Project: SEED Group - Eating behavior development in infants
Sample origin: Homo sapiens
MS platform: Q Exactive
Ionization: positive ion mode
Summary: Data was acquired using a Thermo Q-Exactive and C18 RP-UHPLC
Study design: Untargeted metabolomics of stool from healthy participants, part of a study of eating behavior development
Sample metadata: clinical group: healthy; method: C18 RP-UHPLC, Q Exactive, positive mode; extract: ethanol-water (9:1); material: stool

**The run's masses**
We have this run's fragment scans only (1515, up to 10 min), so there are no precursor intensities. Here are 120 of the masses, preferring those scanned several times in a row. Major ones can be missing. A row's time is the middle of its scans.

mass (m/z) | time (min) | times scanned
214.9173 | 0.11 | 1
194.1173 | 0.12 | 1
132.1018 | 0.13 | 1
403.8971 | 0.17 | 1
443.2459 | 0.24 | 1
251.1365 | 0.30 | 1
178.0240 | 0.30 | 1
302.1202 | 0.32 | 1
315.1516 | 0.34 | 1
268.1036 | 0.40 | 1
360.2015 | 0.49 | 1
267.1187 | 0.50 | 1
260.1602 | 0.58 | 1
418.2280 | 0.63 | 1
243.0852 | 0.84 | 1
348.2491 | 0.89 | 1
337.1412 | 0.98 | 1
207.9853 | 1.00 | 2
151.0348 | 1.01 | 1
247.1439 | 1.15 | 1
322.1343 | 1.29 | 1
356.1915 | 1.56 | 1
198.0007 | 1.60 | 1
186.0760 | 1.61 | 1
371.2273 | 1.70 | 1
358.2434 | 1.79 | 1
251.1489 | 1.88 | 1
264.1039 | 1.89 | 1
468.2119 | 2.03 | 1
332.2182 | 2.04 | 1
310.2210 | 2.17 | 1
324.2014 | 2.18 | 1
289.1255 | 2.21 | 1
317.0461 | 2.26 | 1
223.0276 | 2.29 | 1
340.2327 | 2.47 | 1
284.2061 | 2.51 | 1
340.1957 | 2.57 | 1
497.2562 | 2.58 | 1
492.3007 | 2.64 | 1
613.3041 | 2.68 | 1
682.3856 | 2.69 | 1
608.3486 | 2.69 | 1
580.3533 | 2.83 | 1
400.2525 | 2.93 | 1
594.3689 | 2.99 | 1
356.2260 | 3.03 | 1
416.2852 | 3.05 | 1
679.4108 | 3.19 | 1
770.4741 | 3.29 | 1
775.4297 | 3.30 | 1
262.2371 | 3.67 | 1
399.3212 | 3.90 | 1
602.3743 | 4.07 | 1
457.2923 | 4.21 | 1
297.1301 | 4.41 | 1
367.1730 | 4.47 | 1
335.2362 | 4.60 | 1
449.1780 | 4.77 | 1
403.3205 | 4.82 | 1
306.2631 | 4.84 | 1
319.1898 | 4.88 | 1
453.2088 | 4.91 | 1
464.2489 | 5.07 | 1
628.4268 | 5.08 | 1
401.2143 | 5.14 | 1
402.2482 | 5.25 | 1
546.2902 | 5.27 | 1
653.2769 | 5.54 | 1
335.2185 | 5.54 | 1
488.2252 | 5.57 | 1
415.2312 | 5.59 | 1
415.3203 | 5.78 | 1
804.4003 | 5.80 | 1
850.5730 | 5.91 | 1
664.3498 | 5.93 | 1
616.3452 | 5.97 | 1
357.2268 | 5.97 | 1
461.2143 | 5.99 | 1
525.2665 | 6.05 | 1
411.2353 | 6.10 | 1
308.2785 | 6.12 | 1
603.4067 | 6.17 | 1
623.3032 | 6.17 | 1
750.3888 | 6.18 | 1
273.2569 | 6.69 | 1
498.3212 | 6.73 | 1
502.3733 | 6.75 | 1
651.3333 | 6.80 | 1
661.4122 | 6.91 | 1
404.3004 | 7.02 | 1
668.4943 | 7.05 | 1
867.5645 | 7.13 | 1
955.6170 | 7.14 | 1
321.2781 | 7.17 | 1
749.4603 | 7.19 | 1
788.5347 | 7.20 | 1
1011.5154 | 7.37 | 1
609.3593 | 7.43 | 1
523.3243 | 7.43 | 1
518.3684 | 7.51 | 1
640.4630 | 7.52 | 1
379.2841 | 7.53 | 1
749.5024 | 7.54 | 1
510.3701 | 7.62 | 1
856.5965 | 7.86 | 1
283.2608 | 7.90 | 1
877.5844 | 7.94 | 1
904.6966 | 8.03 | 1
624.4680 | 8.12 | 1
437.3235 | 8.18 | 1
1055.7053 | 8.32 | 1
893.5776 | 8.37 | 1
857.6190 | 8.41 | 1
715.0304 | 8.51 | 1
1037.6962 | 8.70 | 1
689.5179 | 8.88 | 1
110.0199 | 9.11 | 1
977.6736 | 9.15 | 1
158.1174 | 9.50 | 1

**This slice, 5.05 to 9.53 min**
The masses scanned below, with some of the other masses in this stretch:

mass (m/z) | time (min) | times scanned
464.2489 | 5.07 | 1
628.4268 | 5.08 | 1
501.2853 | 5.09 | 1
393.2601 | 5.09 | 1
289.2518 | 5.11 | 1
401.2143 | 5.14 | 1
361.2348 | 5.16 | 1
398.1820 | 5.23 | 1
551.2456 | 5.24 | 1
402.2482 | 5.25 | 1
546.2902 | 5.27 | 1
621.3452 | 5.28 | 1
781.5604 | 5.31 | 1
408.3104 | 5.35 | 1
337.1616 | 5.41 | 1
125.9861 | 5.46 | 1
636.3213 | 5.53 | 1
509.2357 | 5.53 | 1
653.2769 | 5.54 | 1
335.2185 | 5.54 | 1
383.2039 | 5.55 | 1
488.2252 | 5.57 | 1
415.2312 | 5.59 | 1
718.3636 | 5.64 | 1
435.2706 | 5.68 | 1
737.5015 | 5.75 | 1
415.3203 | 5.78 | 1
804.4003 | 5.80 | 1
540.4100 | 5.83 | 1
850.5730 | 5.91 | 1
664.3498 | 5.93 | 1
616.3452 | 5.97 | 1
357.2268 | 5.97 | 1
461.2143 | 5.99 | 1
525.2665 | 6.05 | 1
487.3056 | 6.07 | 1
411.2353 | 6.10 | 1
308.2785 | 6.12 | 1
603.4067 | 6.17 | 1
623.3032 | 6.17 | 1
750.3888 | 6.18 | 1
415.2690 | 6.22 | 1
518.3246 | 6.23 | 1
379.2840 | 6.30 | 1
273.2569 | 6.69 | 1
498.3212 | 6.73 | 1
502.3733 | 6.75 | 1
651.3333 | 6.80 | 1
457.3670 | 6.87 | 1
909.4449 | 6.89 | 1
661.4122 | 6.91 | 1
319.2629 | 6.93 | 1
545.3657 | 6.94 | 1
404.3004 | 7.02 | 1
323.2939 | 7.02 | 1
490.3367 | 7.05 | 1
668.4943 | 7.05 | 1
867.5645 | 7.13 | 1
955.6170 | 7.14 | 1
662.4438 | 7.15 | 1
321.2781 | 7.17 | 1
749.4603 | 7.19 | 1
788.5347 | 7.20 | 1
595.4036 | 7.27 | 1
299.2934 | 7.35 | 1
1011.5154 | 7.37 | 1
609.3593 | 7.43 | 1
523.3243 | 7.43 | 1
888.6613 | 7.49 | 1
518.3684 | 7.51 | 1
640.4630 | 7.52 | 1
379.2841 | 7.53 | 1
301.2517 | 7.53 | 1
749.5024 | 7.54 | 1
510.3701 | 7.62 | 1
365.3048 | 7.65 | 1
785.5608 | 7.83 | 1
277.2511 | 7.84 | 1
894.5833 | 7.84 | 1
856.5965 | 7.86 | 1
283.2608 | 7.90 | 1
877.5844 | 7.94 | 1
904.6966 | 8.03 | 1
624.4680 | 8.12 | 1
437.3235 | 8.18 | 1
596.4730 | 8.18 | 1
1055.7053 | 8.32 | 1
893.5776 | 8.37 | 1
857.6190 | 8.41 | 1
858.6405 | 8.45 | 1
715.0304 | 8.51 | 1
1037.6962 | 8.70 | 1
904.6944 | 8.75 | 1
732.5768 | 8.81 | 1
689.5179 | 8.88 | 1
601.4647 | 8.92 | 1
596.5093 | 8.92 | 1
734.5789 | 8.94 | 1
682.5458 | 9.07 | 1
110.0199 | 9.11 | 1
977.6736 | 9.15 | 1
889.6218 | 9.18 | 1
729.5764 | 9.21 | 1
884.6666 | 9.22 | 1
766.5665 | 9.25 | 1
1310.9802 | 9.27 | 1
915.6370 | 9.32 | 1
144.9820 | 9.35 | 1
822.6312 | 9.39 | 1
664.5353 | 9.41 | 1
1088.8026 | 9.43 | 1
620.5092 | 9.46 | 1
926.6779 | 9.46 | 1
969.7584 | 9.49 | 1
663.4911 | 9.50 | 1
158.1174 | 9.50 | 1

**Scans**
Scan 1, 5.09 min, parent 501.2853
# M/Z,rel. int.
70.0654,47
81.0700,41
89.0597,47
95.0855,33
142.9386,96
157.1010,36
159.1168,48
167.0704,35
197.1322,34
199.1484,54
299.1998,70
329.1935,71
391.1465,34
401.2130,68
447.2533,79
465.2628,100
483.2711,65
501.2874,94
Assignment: Mass differences fit 2 H2O to 465.2628, 3 H2O to 447.2533. By mass alone: 159.1168 C12H15+, 157.1010 C12H13+, 95.0855 C7H11+, 89.0597 C4H9O2+, 81.0700 C6H9+, 70.0654 C4H8N+.

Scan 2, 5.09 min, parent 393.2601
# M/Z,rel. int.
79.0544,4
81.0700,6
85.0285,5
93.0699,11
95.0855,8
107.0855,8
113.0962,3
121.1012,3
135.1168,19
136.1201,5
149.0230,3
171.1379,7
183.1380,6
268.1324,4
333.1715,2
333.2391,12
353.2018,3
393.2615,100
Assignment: C21H38NaO5+; most likely C21H38O5 as [M+Na]+. No structure assigned.
Fragment ions:
393.2615 = C21H38NaO5+ (precursor)
333.2391 = C19H34NaO3+ (C2H4O2 lost)
183.1380 = C11H19O2+
171.1379 = C10H19O2+
135.1168 = C10H15+
121.1012 = C9H13+
113.0962 = C7H13O+
107.0855 = C8H11+
95.0855 = C7H11+
93.0699 = C7H9+
85.0285 = C4H5O2+
81.0700 = C6H9+
79.0544 = C6H7+

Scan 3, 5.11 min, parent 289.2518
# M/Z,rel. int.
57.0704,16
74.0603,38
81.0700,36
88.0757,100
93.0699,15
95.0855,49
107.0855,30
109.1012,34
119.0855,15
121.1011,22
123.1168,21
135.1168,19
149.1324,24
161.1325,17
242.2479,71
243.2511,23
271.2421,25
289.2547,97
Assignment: Mass differences fit H2O to 271.2421. By mass alone: 161.1325 C12H17+, 149.1324 C11H17+, 135.1168 C10H15+, 123.1168 C9H15+, 121.1011 C9H13+, 119.0855 C9H11+, 109.1012 C8H13+, 107.0855 C8H11+, 95.0855 C7H11+, 93.0699 C7H9+, 88.0757 C4H10NO+, 81.0700 C6H9+, 74.0603 C3H8NO+, 57.0704 C4H9+.

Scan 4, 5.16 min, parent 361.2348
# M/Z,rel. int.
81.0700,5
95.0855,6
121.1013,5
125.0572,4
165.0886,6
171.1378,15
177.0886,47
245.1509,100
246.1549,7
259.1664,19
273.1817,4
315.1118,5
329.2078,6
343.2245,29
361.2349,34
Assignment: Best ion formula, uncertain: C20H34NaO4+.
Fragment ions:
361.2349 = C20H34NaO4+ (precursor)
343.2245 = C20H32NaO3+ (H2O lost)
329.2078 = C19H30NaO3+ (CH4O lost)
273.1817 = C16H26NaO2+ (C4H8O2 lost)
259.1664 = C15H24NaO2+
245.1509 = C14H22NaO2+
177.0886 = C9H14NaO2+
171.1378 = C10H19O2+
165.0886 = C8H14NaO2+
125.0572 = C5H10NaO2+
121.1013 = C9H13+
95.0855 = C7H11+
81.0700 = C6H9+

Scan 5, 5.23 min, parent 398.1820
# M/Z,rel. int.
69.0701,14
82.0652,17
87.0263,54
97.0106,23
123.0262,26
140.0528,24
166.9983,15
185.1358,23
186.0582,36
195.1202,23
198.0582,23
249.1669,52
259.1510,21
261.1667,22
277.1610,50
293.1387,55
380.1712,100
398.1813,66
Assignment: Formula candidates: C20H32NO3S2+, score 0.77. Under C20H32NO3S2+: assigned product ions: 380.1712 C20H30NO2S2+, 293.1387 C17H25S2+, 277.1610 C17H25OS+, 261.1667 C17H25S+, 259.1510 C17H23S+, 249.1669 C16H25S+, 198.0582 C9H12NO2S+, 195.1202 C12H19S+, 186.0582 C8H12NO2S+, 185.1358 C11H21S+, 166.9983 C8H7S2+, 140.0528 C7H10NS+, 123.0262 C7H7S+, 97.0106 C5H5S+, 87.0263 C4H7S+, 82.0652 C5H8N+, 69.0701 C5H9+. Mass differences fit H2O to 380.1712.

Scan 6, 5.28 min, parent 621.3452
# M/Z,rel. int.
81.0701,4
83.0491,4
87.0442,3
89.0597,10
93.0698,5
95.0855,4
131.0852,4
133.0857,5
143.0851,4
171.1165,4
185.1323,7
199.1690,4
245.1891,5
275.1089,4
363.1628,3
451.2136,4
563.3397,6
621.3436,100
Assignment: C28H54NaO13+; most likely C28H54O13 as [M+Na]+. No structure assigned.
Fragment ions:
621.3436 = C28H54NaO13+ (precursor)
451.2136 = C18H36NaO11+
363.1628 = C14H28NaO9+
275.1089 = C10H20NaO7+
245.1891 = C17H25O+
199.1690 = C12H23O2+
185.1323 = C14H17+
171.1165 = C13H15+
143.0851 = C11H11+
131.0852 = C10H11+
95.0855 = C7H11+
93.0698 = C7H9+
89.0597 = C4H9O2+
87.0442 = C4H7O2+
83.0491 = C5H7O+
81.0701 = C6H9+
Possible structures for C28H54O13 [M+Na]+ (probability):
CCCCCCCC(=O)OCCOCCOCCOCCOCCOCCOCCOCCOCCOCC(=O)O 49%
CCCCC(CC)C(=O)OCCOCCOCCOCCOCCOCCOCCOCCOCCOCC(=O)O 7%
not listed 44%

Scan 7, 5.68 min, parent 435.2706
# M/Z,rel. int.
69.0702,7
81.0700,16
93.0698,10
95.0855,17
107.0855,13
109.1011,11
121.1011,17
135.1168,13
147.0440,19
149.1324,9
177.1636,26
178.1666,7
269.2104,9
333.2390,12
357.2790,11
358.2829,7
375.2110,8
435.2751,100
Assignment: By mass alone: 149.1324 C11H17+, 135.1168 C10H15+, 121.1011 C9H13+, 109.1011 C8H13+, 107.0855 C8H11+, 95.0855 C7H11+, 93.0698 C7H9+, 81.0700 C6H9+, 69.0702 C5H9+.

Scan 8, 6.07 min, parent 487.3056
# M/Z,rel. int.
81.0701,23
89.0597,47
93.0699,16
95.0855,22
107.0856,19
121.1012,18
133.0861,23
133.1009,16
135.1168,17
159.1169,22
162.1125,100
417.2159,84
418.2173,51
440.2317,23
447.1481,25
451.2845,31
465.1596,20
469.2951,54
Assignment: Best ion formula, uncertain: C29H43O6+.
Fragment ions:
469.2951 = C29H41O5+ (H2O lost)
451.2845 = C29H39O4+ (2 H2O lost)
159.1169 = C12H15+
135.1168 = C10H15+
121.1012 = C9H13+
107.0856 = C8H11+
95.0855 = C7H11+
93.0699 = C7H9+
81.0701 = C6H9+

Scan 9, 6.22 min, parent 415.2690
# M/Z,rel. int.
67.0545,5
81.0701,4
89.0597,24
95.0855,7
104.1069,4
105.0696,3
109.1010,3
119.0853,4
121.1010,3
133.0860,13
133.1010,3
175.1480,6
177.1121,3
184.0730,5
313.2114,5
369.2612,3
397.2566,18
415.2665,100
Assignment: Level 4: C22H38O7 | [M+H]+.
Fragment ions:
415.2665 = C22H39O7+ (precursor)
397.2566 = C22H37O6+ (H2O lost)
177.1121 = C8H17O4+
175.1480 = C13H19+
121.1010 = C9H13+
119.0853 = C9H11+
109.1010 = C8H13+
105.0696 = C8H9+
95.0855 = C7H11+
89.0597 = C4H9O2+
81.0701 = C6H9+
67.0545 = C5H7+

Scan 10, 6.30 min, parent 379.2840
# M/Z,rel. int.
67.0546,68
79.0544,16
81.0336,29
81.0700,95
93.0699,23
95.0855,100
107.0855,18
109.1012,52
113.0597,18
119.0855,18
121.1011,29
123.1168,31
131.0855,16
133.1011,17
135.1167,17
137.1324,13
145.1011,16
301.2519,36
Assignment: Composition C23H39O4+; not identified further.
Fragment ions:
301.2519 = C21H33O+ (C2H6O3 lost)
145.1011 = C11H13+
137.1324 = C10H17+
135.1167 = C10H15+
131.0855 = C10H11+
123.1168 = C9H15+
121.1011 = C9H13+
119.0855 = C9H11+
113.0597 = C6H9O2+
109.1012 = C8H13+
107.0855 = C8H11+
95.0855 = C7H11+
93.0699 = C7H9+
81.0700 = C6H9+
81.0336 = C5H5O+
79.0544 = C6H7+
67.0546 = C5H7+

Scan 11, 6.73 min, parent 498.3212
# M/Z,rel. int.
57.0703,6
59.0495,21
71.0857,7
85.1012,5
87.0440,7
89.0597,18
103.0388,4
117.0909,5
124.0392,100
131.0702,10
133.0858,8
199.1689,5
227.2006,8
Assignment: Formula candidates: C30H44NO5+, score 0.84. Under C30H44NO5+: fragments: 227.2006 C14H27O2+, 199.1689 C12H23O2+, 131.0702 C6H11O3+, 124.0392 C6H6NO2+, 117.0909 C6H13O2+, 103.0388 C4H7O3+, 87.0440 C4H7O2+, 85.1012 C6H13+, 71.0857 C5H11+, 59.0495 C3H7O+, 57.0703 C4H9+.

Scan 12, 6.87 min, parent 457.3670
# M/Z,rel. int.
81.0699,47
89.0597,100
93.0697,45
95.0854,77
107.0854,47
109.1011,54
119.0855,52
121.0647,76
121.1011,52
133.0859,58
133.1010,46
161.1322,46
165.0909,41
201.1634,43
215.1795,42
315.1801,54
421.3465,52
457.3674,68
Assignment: C30H49O3+; most likely C30H48O3 as [M+H]+. No structure assigned. Class: Prenol lipids.
Fragment ions:
457.3674 = C30H49O3+ (precursor)
421.3465 = C30H45O+ (2 H2O lost)
215.1795 = C16H23+
201.1634 = C15H21+
165.0909 = C10H13O2+
161.1322 = C12H17+
121.1011 = C9H13+
121.0647 = C8H9O+
119.0855 = C9H11+
109.1011 = C8H13+
107.0854 = C8H11+
95.0854 = C7H11+
93.0697 = C7H9+
81.0699 = C6H9+

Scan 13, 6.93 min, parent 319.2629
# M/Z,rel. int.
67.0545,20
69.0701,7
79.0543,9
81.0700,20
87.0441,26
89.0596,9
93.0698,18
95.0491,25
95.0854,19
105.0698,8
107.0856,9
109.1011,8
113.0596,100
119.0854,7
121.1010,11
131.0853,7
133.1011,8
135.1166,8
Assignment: Composition C21H35O2+; not identified further.
Fragment ions:
135.1166 = C10H15+
131.0853 = C10H11+
121.1010 = C9H13+
119.0854 = C9H11+
113.0596 = C6H9O2+
109.1011 = C8H13+
107.0856 = C8H11+
105.0698 = C8H9+
95.0854 = C7H11+
95.0491 = C6H7O+
93.0698 = C7H9+
87.0441 = C4H7O2+
81.0700 = C6H9+
79.0543 = C6H7+
69.0701 = C5H9+
67.0545 = C5H7+

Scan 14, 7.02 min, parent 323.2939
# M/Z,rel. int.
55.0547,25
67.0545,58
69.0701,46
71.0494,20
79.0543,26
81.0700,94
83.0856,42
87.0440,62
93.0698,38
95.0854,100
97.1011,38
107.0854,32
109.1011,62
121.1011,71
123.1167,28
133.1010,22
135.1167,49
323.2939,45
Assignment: Composition C21H39O2+; not identified further. Class: Fatty Acyls.
Fragment ions:
323.2939 = C21H39O2+ (precursor)
135.1167 = C10H15+
123.1167 = C9H15+
121.1011 = C9H13+
109.1011 = C8H13+
107.0854 = C8H11+
97.1011 = C7H13+
95.0854 = C7H11+
93.0698 = C7H9+
87.0440 = C4H7O2+
83.0856 = C6H11+
81.0700 = C6H9+
79.0543 = C6H7+
71.0494 = C4H7O+
69.0701 = C5H9+
67.0545 = C5H7+
55.0547 = C4H7+

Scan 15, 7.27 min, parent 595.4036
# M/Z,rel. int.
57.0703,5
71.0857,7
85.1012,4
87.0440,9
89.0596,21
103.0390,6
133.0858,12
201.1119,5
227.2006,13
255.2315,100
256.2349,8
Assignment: Composition C30H59O11+; not identified further. Another ion of the same compound would help confirm this.
Fragment ions:
255.2315 = C16H31O2+
227.2006 = C14H27O2+
201.1119 = C10H17O4+
103.0390 = C4H7O3+
89.0596 = C4H9O2+
87.0440 = C4H7O2+
85.1012 = C6H13+
71.0857 = C5H11+
57.0703 = C4H9+

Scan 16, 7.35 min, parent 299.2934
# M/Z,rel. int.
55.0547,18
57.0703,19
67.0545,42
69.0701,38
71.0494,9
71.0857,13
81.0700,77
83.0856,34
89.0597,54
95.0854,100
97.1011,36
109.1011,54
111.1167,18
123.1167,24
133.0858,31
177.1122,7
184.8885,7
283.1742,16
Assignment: C19H39O2+; most likely C19H38O2 as [M+H]+. No structure assigned.
Fragment ions:
123.1167 = C9H15+
111.1167 = C8H15+
109.1011 = C8H13+
97.1011 = C7H13+
95.0854 = C7H11+
83.0856 = C6H11+
81.0700 = C6H9+
71.0857 = C5H11+
71.0494 = C4H7O+
69.0701 = C5H9+
67.0545 = C5H7+
57.0703 = C4H9+
55.0547 = C4H7+

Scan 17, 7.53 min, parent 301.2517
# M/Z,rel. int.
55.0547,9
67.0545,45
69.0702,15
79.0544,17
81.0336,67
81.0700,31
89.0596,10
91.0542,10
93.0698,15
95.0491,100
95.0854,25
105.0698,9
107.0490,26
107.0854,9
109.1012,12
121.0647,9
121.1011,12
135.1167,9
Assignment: Composition C21H33O+; not identified further.
Fragment ions:
135.1167 = C10H15+
121.1011 = C9H13+
121.0647 = C8H9O+
109.1012 = C8H13+
107.0854 = C8H11+
107.0490 = C7H7O+
105.0698 = C8H9+
95.0854 = C7H11+
95.0491 = C6H7O+
93.0698 = C7H9+
91.0542 = C7H7+
81.0700 = C6H9+
81.0336 = C5H5O+
79.0544 = C6H7+
69.0702 = C5H9+
67.0545 = C5H7+
55.0547 = C4H7+
Possible structures (probability):
2-[(1E,8Z,11Z)-heptadeca-1,8,11-trienyl]furan, CCCCCC=CCC=CCCCCCC=Cc1ccco1 as [M+H]+ 44%
1,4-Epoxy-16-hydroxyheneicos-1,3,12,14-tetraene, CCCCCC(O)C=CC=CCCCCCCCc1ccco1 as [M+H-H2O]+ 9%
not listed 47%

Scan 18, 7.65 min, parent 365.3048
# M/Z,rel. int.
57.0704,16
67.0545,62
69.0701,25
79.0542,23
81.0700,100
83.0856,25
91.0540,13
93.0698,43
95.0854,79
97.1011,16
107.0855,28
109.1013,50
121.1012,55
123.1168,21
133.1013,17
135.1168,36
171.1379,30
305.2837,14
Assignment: Tentatively the lipid MG 20:2 (C23H42O4, [M+H-H2O]+).
Fragment ions:
305.2837 = C21H37O+ (C2H4O2 lost)
171.1379 = C10H19O2+
135.1168 = C10H15+
123.1168 = C9H15+
121.1012 = C9H13+
109.1013 = C8H13+
107.0855 = C8H11+
97.1011 = C7H13+
95.0854 = C7H11+
93.0698 = C7H9+
91.0540 = C7H7+
83.0856 = C6H11+
81.0700 = C6H9+
79.0542 = C6H7+
69.0701 = C5H9+
67.0545 = C5H7+
57.0704 = C4H9+

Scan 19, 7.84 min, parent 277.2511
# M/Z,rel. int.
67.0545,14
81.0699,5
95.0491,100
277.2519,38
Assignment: Composition C19H33O+; not identified further.
Fragment ions:
277.2519 = C19H33O+ (precursor)
95.0491 = C6H7O+
81.0699 = C6H9+
67.0545 = C5H7+
Possible structures (probability):
1-(furan-2-yl)pentadecan-1-ol, CCCCCCCCCCCCCCC(O)c1ccco1 as [M+H-H2O]+ 8%
2-[(E)-pentadec-1-enyl]furan, CCCCCCCCCCCCCC=Cc1ccco1 as [M+H]+ 6%
not listed 86%

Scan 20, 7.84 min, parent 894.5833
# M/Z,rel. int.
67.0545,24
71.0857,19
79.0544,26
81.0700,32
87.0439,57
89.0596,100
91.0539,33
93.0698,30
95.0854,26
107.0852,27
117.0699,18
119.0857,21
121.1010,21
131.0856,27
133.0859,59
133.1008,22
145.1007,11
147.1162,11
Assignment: By mass alone: 147.1162 C11H15+, 145.1007 C11H13+, 131.0856 C10H11+, 121.1010 C9H13+, 119.0857 C9H11+, 117.0699 C9H9+, 107.0852 C8H11+, 95.0854 C7H11+, 93.0698 C7H9+, 91.0539 C7H7+, 89.0596 C4H9O2+, 87.0439 C4H7O2+, 81.0700 C6H9+, 79.0544 C6H7+, 71.0857 C5H11+, 67.0545 C5H7+.

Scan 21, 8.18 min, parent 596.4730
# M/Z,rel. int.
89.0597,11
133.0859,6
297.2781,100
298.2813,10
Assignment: C31H66NO9+; most likely C31H62O9 as [M+NH4]+. No structure assigned.
Fragment ions:
297.2781 = C19H37O2+
Possible structures for C31H62O9 [M+NH4]+ (probability):
CCCCCCCCCCCCCCCCC(=O)OCCOCCOCCOCCOCCOCCOCCO (in silico) 20%
not listed 80%

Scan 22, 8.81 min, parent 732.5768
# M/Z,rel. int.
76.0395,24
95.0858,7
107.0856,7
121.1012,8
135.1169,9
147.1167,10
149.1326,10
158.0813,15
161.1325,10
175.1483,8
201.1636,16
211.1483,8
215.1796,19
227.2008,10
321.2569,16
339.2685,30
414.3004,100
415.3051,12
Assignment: C44H78NO7+; most likely C44H77NO7 as [M+H]+. No structure assigned.
Fragment ions:
414.3004 = C26H40NO3+
339.2685 = C24H35O+
321.2569 = C24H33+
227.2008 = C14H27O2+
215.1796 = C16H23+
211.1483 = C16H19+
201.1636 = C15H21+
175.1483 = C13H19+
161.1325 = C12H17+
158.0813 = C7H12NO3+
149.1326 = C11H17+
147.1167 = C11H15+
135.1169 = C10H15+
121.1012 = C9H13+
107.0856 = C8H11+
95.0858 = C7H11+
76.0395 = C2H6NO2+
Possible structures for C44H77NO7 [M+H]+ (probability):
CCCCCCC(O)CCCCCCCCCCC(=O)OC1CCC2(C)C(CCC3C2CC(O)C2(C)C(C(C)CCC(=O)NCC(=O)O)CCC32)C1 (in silico) 22%
not listed 78%

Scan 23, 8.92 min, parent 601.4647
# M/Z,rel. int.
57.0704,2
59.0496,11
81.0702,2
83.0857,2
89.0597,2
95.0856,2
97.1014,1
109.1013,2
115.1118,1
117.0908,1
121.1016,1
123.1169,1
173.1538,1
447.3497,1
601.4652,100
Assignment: C32H66NaO8+; most likely C32H66O8 as [M+Na]+. No structure assigned. Class: Organooxygen compounds. Another ion of the same compound would help confirm this.
Fragment ions:
601.4652 = C32H66NaO8+ (precursor)
173.1538 = C10H21O2+
123.1169 = C9H15+
121.1016 = C9H13+
117.0908 = C6H13O2+
115.1118 = C7H15O+
109.1013 = C8H13+
97.1014 = C7H13+
95.0856 = C7H11+
83.0857 = C6H11+
81.0702 = C6H9+
59.0496 = C3H7O+
57.0704 = C4H9+

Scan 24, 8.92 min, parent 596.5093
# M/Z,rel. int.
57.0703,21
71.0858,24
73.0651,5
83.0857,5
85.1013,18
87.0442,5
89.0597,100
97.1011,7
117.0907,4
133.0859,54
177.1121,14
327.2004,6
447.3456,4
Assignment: Comes out with scan 23, and together they fit one molecule, C32H66O8, as [M+Na]+ there and [M+NH4]+ here. [M+NH4]+ of C32H66O8; a weak lead is CCCCCCCCCCCCCCCCCCOCCOCCOCCOCCOCCOCCOCCO or something close to it. Class: Organooxygen compounds.
Fragment ions:
327.2004 = C14H31O8+
117.0907 = C6H13O2+
97.1011 = C7H13+
87.0442 = C4H7O2+
85.1013 = C6H13+
83.0857 = C6H11+
73.0651 = C4H9O+
71.0858 = C5H11+
57.0703 = C4H9+

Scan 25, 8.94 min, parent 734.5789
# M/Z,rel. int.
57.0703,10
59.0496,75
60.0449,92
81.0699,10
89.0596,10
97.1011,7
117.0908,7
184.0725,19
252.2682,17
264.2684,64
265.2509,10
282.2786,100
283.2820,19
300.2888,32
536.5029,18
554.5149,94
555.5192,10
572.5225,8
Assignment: C40H80NO10+; most likely C40H79NO10 as [M+H]+. No structure assigned.
Fragment ions:
572.5225 = C34H70NO5+
554.5149 = C34H68NO4+
536.5029 = C34H66NO3+
300.2888 = C18H38NO2+
282.2786 = C18H36NO+
264.2684 = C18H34N+
252.2682 = C17H34N+
117.0908 = C6H13O2+
97.1011 = C7H13+
81.0699 = C6H9+
60.0449 = C2H6NO+
59.0496 = C3H7O+
57.0703 = C4H9+

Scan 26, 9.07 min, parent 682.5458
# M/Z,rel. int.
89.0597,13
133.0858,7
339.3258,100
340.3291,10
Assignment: C36H76NO10+; most likely C36H72O10 as [M+NH4]+. No structure assigned.
Fragment ions:
339.3258 = C22H43O2+
Possible structures for C36H72O10 [M+NH4]+ (probability):
CCCCCCCCCCCCCCCCCCCC(=O)OCCOCCOCCOCCOCCOCCOCCOCCO (in silico) 20%
CCCCCCCCC=CCCCCCCCCOCCOCCOCCOCCOCCOCCOCCOCCOCCO 4%
not listed 76%

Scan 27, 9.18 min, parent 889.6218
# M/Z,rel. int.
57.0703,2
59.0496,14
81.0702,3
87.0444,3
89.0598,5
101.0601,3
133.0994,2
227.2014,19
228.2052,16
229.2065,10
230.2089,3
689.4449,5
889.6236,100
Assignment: [M+Na]+ of C46H90O14; a weak lead is CCCCCCCCCCCC(=O)OCCOCCOCCOCCOCCOCCOCCOCCOCCOCCOCCOC(=O)CCCCCCCCCCC or something close to it.
Fragment ions:
889.6236 = C46H90NaO14+ (precursor)
689.4449 = C34H66NaO12+
227.2014 = C14H27O2+
101.0601 = C5H9O2+
89.0598 = C4H9O2+
87.0444 = C4H7O2+
81.0702 = C6H9+
59.0496 = C3H7O+
57.0703 = C4H9+

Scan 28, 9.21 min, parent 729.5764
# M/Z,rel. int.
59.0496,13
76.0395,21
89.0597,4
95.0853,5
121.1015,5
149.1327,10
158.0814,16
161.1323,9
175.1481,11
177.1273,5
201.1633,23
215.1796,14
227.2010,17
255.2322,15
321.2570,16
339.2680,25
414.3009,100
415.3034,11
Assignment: C44H77N2O6+; most likely C44H73NO6 as [M+NH4]+. No structure assigned. Class: Steroids and steroid derivatives.
Fragment ions:
414.3009 = C26H40NO3+
339.2680 = C24H35O+
321.2570 = C24H33+
255.2322 = C16H31O2+
227.2010 = C14H27O2+
215.1796 = C16H23+
201.1633 = C15H21+
177.1273 = C12H17O+
175.1481 = C13H19+
161.1323 = C12H17+
158.0814 = C7H12NO3+
149.1327 = C11H17+
121.1015 = C9H13+
95.0853 = C7H11+
76.0395 = C2H6NO2+
59.0496 = C3H7O+
Possible structures for C44H73NO6 [M+NH4]+ (probability):
CCCCCC=CCC=CCCCCCCCC(=O)OC1CCC2(C)C(CCC3C2CC(O)C2(C)C(C(C)CCC(=O)NCC(=O)O)CCC32)C1 21%
CCCCCC=CCC=CCCCCCCCC(=O)OC1CCC2(C)C(C1)CC(O)C1C2CCC2(C)C(C(C)CCC(=O)NCC(=O)O)CCC12 (in silico) 6%
not listed 73%

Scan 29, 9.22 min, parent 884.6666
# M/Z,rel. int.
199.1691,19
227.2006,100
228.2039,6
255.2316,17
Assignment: Comes out with scan 27, and together they fit one molecule, C46H90O14, as [M+Na]+ there and [M+NH4]+ here. That would make the ion C46H94NO14+.
Fragment ions:
255.2316 = C16H31O2+
227.2006 = C14H27O2+
199.1691 = C12H23O2+

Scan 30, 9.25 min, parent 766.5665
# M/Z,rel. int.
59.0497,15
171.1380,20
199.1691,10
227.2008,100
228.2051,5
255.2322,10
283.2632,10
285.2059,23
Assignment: By mass alone: 171.1380 C10H19O2+, 59.0497 C3H7O+.

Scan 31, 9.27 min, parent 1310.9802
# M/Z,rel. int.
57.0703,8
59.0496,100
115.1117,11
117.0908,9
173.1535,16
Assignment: By mass alone: 115.1117 C7H15O+, 59.0496 C3H7O+, 57.0703 C4H9+.

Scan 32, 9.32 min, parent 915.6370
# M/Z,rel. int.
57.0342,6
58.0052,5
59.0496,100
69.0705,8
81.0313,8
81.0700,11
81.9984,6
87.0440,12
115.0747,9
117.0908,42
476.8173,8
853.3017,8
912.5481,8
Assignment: Best ion formula, uncertain: C48H92NaO14+. Another ion of the same compound would help confirm this.
Fragment ions:
117.0908 = C6H13O2+
115.0747 = C6H11O2+
87.0440 = C4H7O2+
81.0700 = C6H9+
81.0313 = C3H6NaO+
69.0705 = C5H9+
59.0496 = C3H7O+
57.0342 = C3H5O+

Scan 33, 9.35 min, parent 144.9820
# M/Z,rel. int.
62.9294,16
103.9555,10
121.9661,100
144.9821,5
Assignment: Likely inorganic or metal-containing ion.

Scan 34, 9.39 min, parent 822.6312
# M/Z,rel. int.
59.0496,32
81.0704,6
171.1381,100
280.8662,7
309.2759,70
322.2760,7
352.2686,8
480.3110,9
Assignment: Best ion formula, uncertain: C44H88NO12+.
Fragment ions:
352.2686 = C17H38NO6+
171.1381 = C10H19O2+
81.0704 = C6H9+
59.0496 = C3H7O+

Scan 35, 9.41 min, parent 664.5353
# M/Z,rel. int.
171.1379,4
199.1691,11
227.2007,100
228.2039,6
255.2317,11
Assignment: [M+NH4]+ of C36H70O9; a weak lead is CCCCCCCCCCCCCCCC(=O)OCCOCCOCCOCCOCCOCCOC(=O)CCCCCCC or something close to it.
Fragment ions:
255.2317 = C16H31O2+
227.2007 = C14H27O2+
199.1691 = C12H23O2+
171.1379 = C10H19O2+
Possible structures for C36H70O9 [M+NH4]+ (probability):
CCCCCCCCCCCCCCCC(=O)OCCOCCOCCOCCOCCOCCOC(=O)CCCCCCC 29%
CCCCCCCCCCCC(=O)OCCOCCOCCOCCOCCOCCOC(=O)CCCCCCCCCCC 28%
CCCCCCCCCCCCCC(=O)OCCOCCOCCOCCOCCOCCOC(=O)CCCCCCCCC (in silico) 4%
not listed 39%

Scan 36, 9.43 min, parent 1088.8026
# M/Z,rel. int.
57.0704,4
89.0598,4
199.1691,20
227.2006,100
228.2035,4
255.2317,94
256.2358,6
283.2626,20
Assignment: Best ion formula, uncertain: C56H114NO18+.
Fragment ions:
283.2626 = C18H35O2+
255.2317 = C16H31O2+
227.2006 = C14H27O2+
199.1691 = C12H23O2+
89.0598 = C4H9O2+
57.0704 = C4H9+
Possible structures for C56H110O18 [M+NH4]+ (probability):
CCCCCCCCCCCCCC(=O)OCCOCCOCCOCCOCCOCCOCCOCCOCCOCCOCCOCCOCCOCCOCCOC(=O)CCCCCCCCCCC (in silico) 18%
not listed 82%

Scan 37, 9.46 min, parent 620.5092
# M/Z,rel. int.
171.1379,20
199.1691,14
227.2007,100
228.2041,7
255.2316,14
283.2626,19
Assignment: [M+NH4]+ of C34H66O8; a weak lead is CCCCCCCCCCCCCCCC(=O)OCCOCCOCCOCCOCCOC(=O)CCCCCCC or something close to it. Class: Fatty Acyls.
Fragment ions:
283.2626 = C18H35O2+
255.2316 = C16H31O2+
227.2007 = C14H27O2+
199.1691 = C12H23O2+
171.1379 = C10H19O2+

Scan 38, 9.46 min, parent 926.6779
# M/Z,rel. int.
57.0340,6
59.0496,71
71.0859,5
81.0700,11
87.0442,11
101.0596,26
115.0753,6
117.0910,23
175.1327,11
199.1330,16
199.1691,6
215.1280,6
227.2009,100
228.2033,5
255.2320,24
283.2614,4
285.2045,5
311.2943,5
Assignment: By mass alone: 117.0910 C6H13O2+, 115.0753 C6H11O2+, 101.0596 C5H9O2+, 87.0442 C4H7O2+, 81.0700 C6H9+, 59.0496 C3H7O+, 57.0340 C3H5O+.

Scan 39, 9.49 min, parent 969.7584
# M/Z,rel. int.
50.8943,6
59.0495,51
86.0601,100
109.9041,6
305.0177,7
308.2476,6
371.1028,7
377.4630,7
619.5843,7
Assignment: By mass alone: 86.0601 C4H8NO+, 59.0495 C3H7O+.

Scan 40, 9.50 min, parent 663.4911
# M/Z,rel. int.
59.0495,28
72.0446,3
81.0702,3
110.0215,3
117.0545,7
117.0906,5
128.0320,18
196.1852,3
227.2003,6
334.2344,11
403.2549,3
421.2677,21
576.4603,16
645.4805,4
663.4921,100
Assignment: [M+Na]+ of C36H68N2O7; a weak lead is Topostin D (D640), CCCCCCCCCCCCCC(CC(=O)NCC(=O)NC(CO)C(=O)O)OC(=O)CCCCCCCCCCCC(C)C or something close to it. Class: Carboxylic acids and derivatives.
Fragment ions:
663.4921 = C36H68N2NaO7+ (precursor)
645.4805 = C36H66N2NaO6+ (H2O lost)
421.2677 = C21H38N2NaO5+
403.2549 = C21H36N2NaO4+
334.2344 = C18H33NNaO3+
227.2003 = C14H27O2+
128.0320 = C3H7NNaO3+
117.0906 = C6H13O2+
117.0545 = C5H9O3+
110.0215 = C3H5NNaO2+
81.0702 = C6H9+
72.0446 = C3H6NO+
59.0495 = C3H7O+

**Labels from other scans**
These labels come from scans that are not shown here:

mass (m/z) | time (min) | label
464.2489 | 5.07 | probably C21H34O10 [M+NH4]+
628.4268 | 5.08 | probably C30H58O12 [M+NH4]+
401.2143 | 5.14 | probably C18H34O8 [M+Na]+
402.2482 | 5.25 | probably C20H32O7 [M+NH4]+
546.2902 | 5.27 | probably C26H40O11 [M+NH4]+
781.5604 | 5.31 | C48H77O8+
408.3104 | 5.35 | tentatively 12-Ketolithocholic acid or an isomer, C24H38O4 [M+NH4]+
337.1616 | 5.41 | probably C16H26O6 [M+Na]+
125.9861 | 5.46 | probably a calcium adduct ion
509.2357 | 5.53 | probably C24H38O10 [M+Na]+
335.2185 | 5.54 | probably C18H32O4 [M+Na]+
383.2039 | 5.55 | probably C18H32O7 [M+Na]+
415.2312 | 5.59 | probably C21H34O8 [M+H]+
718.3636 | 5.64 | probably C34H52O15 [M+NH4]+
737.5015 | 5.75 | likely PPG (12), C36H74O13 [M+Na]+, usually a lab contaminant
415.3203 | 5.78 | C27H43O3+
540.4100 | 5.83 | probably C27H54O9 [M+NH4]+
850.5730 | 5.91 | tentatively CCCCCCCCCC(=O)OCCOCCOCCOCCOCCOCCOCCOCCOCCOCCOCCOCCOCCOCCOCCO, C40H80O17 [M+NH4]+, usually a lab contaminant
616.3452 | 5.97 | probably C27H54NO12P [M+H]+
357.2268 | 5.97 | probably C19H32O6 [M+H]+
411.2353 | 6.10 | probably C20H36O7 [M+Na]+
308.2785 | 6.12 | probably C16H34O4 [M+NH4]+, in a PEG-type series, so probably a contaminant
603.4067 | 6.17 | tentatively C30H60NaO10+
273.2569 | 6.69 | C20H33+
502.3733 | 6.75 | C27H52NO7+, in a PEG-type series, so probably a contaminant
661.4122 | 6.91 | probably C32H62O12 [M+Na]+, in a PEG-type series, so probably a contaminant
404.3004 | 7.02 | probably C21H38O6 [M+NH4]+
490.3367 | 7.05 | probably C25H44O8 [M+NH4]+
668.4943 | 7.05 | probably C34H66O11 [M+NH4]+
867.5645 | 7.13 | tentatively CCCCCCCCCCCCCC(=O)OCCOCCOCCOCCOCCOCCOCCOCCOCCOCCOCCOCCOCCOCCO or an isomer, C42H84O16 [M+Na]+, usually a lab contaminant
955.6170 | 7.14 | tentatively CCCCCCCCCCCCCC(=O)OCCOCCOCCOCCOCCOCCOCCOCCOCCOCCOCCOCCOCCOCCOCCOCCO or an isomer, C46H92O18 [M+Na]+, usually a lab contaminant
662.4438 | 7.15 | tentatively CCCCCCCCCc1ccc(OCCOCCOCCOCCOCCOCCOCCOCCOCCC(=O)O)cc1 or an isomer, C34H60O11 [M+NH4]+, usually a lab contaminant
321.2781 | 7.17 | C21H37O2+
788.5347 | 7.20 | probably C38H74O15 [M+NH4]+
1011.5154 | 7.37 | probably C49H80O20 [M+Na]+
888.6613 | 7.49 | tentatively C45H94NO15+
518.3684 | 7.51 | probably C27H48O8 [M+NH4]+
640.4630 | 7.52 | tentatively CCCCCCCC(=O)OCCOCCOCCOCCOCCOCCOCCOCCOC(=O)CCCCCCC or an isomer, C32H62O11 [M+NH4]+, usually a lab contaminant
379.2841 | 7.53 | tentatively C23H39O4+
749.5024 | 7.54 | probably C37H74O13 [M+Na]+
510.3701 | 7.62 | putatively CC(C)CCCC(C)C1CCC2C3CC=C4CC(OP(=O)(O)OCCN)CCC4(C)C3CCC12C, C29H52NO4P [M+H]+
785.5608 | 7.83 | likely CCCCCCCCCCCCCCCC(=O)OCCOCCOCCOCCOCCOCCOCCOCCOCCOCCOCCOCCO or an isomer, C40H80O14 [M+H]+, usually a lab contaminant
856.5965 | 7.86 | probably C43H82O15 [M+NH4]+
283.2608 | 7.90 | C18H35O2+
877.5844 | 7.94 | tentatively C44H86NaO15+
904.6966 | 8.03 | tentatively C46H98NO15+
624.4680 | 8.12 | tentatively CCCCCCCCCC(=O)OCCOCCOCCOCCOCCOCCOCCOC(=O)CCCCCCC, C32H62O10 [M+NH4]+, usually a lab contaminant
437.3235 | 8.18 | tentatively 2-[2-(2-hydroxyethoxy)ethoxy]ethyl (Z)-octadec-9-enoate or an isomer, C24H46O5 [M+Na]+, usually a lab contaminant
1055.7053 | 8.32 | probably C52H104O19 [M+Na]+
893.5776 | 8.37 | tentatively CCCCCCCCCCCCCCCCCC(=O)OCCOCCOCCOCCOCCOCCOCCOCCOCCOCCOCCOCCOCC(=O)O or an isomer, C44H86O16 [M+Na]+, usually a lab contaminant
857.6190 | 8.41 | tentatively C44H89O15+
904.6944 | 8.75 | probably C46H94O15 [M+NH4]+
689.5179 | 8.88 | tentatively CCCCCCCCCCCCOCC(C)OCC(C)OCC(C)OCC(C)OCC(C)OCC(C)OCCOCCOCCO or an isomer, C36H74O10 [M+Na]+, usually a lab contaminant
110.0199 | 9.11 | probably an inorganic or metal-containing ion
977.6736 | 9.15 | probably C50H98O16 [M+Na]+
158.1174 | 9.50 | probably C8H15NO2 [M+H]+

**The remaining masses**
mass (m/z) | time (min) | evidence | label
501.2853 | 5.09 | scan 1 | unknown
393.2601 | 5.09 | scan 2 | probably C21H38O5 [M+Na]+
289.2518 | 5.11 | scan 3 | unknown
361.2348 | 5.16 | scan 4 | tentatively C20H34NaO4+
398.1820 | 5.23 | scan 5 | unknown
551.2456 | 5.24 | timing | probably [M+Na]+ of the molecule that gives 546.2902 (C26H40O11)
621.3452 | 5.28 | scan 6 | probably C28H54O13 [M+Na]+
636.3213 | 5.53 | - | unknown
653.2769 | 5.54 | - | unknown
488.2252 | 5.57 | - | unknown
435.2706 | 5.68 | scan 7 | unknown
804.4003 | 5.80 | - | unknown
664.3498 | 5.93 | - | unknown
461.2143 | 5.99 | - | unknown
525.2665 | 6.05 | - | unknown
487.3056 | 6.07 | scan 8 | tentatively C29H43O6+
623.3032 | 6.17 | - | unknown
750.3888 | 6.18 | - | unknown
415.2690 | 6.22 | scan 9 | probably C22H38O7 [M+H]+
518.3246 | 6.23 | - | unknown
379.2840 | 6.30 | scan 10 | C23H39O4+
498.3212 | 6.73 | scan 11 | unknown
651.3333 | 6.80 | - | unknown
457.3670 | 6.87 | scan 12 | probably C30H48O3 [M+H]+
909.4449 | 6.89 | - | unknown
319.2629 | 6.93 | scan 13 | C21H35O2+
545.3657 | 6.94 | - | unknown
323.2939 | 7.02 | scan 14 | C21H39O2+
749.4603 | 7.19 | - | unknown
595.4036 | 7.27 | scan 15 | probably C30H59O11+
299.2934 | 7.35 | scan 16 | probably C19H38O2 [M+H]+
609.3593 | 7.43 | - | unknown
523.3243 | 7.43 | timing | probably [M+Na]+ of the molecule that gives 518.3684 (C27H48O8)
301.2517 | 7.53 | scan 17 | C21H33O+
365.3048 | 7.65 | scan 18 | tentatively MG 20:2, C23H42O4 [M+H-H2O]+
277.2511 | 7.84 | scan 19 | C19H33O+
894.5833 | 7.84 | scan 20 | unknown
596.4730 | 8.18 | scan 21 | probably C31H62O9 [M+NH4]+
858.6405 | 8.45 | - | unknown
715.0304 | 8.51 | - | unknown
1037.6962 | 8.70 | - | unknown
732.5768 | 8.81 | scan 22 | probably C44H77NO7 [M+H]+
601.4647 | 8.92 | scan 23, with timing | probably [M+Na]+ of the molecule that gives 596.5093 (tentatively CCCCCCCCCCCCCCCCCCOCCOCCOCCOCCOCCOCCOCCO or an isomer), usually a lab contaminant
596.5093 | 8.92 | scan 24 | tentatively CCCCCCCCCCCCCCCCCCOCCOCCOCCOCCOCCOCCOCCO or an isomer, C32H66O8 [M+NH4]+, usually a lab contaminant
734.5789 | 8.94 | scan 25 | probably C40H79NO10 [M+H]+
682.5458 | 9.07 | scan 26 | probably C36H72O10 [M+NH4]+
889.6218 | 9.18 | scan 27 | tentatively CCCCCCCCCCCC(=O)OCCOCCOCCOCCOCCOCCOCCOCCOCCOCCOCCOC(=O)CCCCCCCCCCC or an isomer, C46H90O14 [M+Na]+, usually a lab contaminant
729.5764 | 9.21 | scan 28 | probably C44H73NO6 [M+NH4]+
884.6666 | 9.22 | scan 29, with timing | probably [M+NH4]+ of the molecule that gives 889.6218 (C46H90O14), usually a lab contaminant
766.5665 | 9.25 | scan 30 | unknown
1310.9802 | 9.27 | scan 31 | unknown
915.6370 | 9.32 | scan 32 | tentatively C48H92NaO14+
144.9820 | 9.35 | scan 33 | probably an inorganic or metal-containing ion
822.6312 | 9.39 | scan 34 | tentatively C44H88NO12+
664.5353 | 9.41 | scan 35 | tentatively CCCCCCCCCCCCCCCC(=O)OCCOCCOCCOCCOCCOCCOC(=O)CCCCCCC or an isomer, C36H70O9 [M+NH4]+, usually a lab contaminant
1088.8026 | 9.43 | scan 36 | tentatively C56H114NO18+
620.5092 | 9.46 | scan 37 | tentatively CCCCCCCCCCCCCCCC(=O)OCCOCCOCCOCCOCCOC(=O)CCCCCCC or an isomer, C34H66O8 [M+NH4]+, usually a lab contaminant
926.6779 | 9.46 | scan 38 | unknown
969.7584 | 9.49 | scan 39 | unknown
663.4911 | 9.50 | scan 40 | tentatively Topostin D (D640) or an isomer, C36H68N2O7 [M+Na]+

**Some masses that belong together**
- At 5.27 min, 2 masses probably come from one molecule, C26H40O11: 546.2902 [M+NH4]+ and 551.2456 [M+Na]+.
- At 7.51 min, 2 masses probably come from one molecule, C27H48O8: 518.3684 [M+NH4]+ and 523.3243 [M+Na]+.
- At 8.92 min, 2 masses probably come from one molecule, tentatively CCCCCCCCCCCCCCCCCCOCCOCCOCCOCCOCCOCCOCCO or an isomer (C32H66O8), usually a lab contaminant: 596.5093 [M+NH4]+ and 601.4647 [M+Na]+.
- At 9.18 min, 2 masses probably come from one molecule, tentatively CCCCCCCCCCCC(=O)OCCOCCOCCOCCOCCOCCOCCOCCOCCOCCOCCOC(=O)CCCCCCCCCCC or an isomer (C46H90O14), usually a lab contaminant: 889.6218 [M+Na]+ and 884.6666 [M+NH4]+.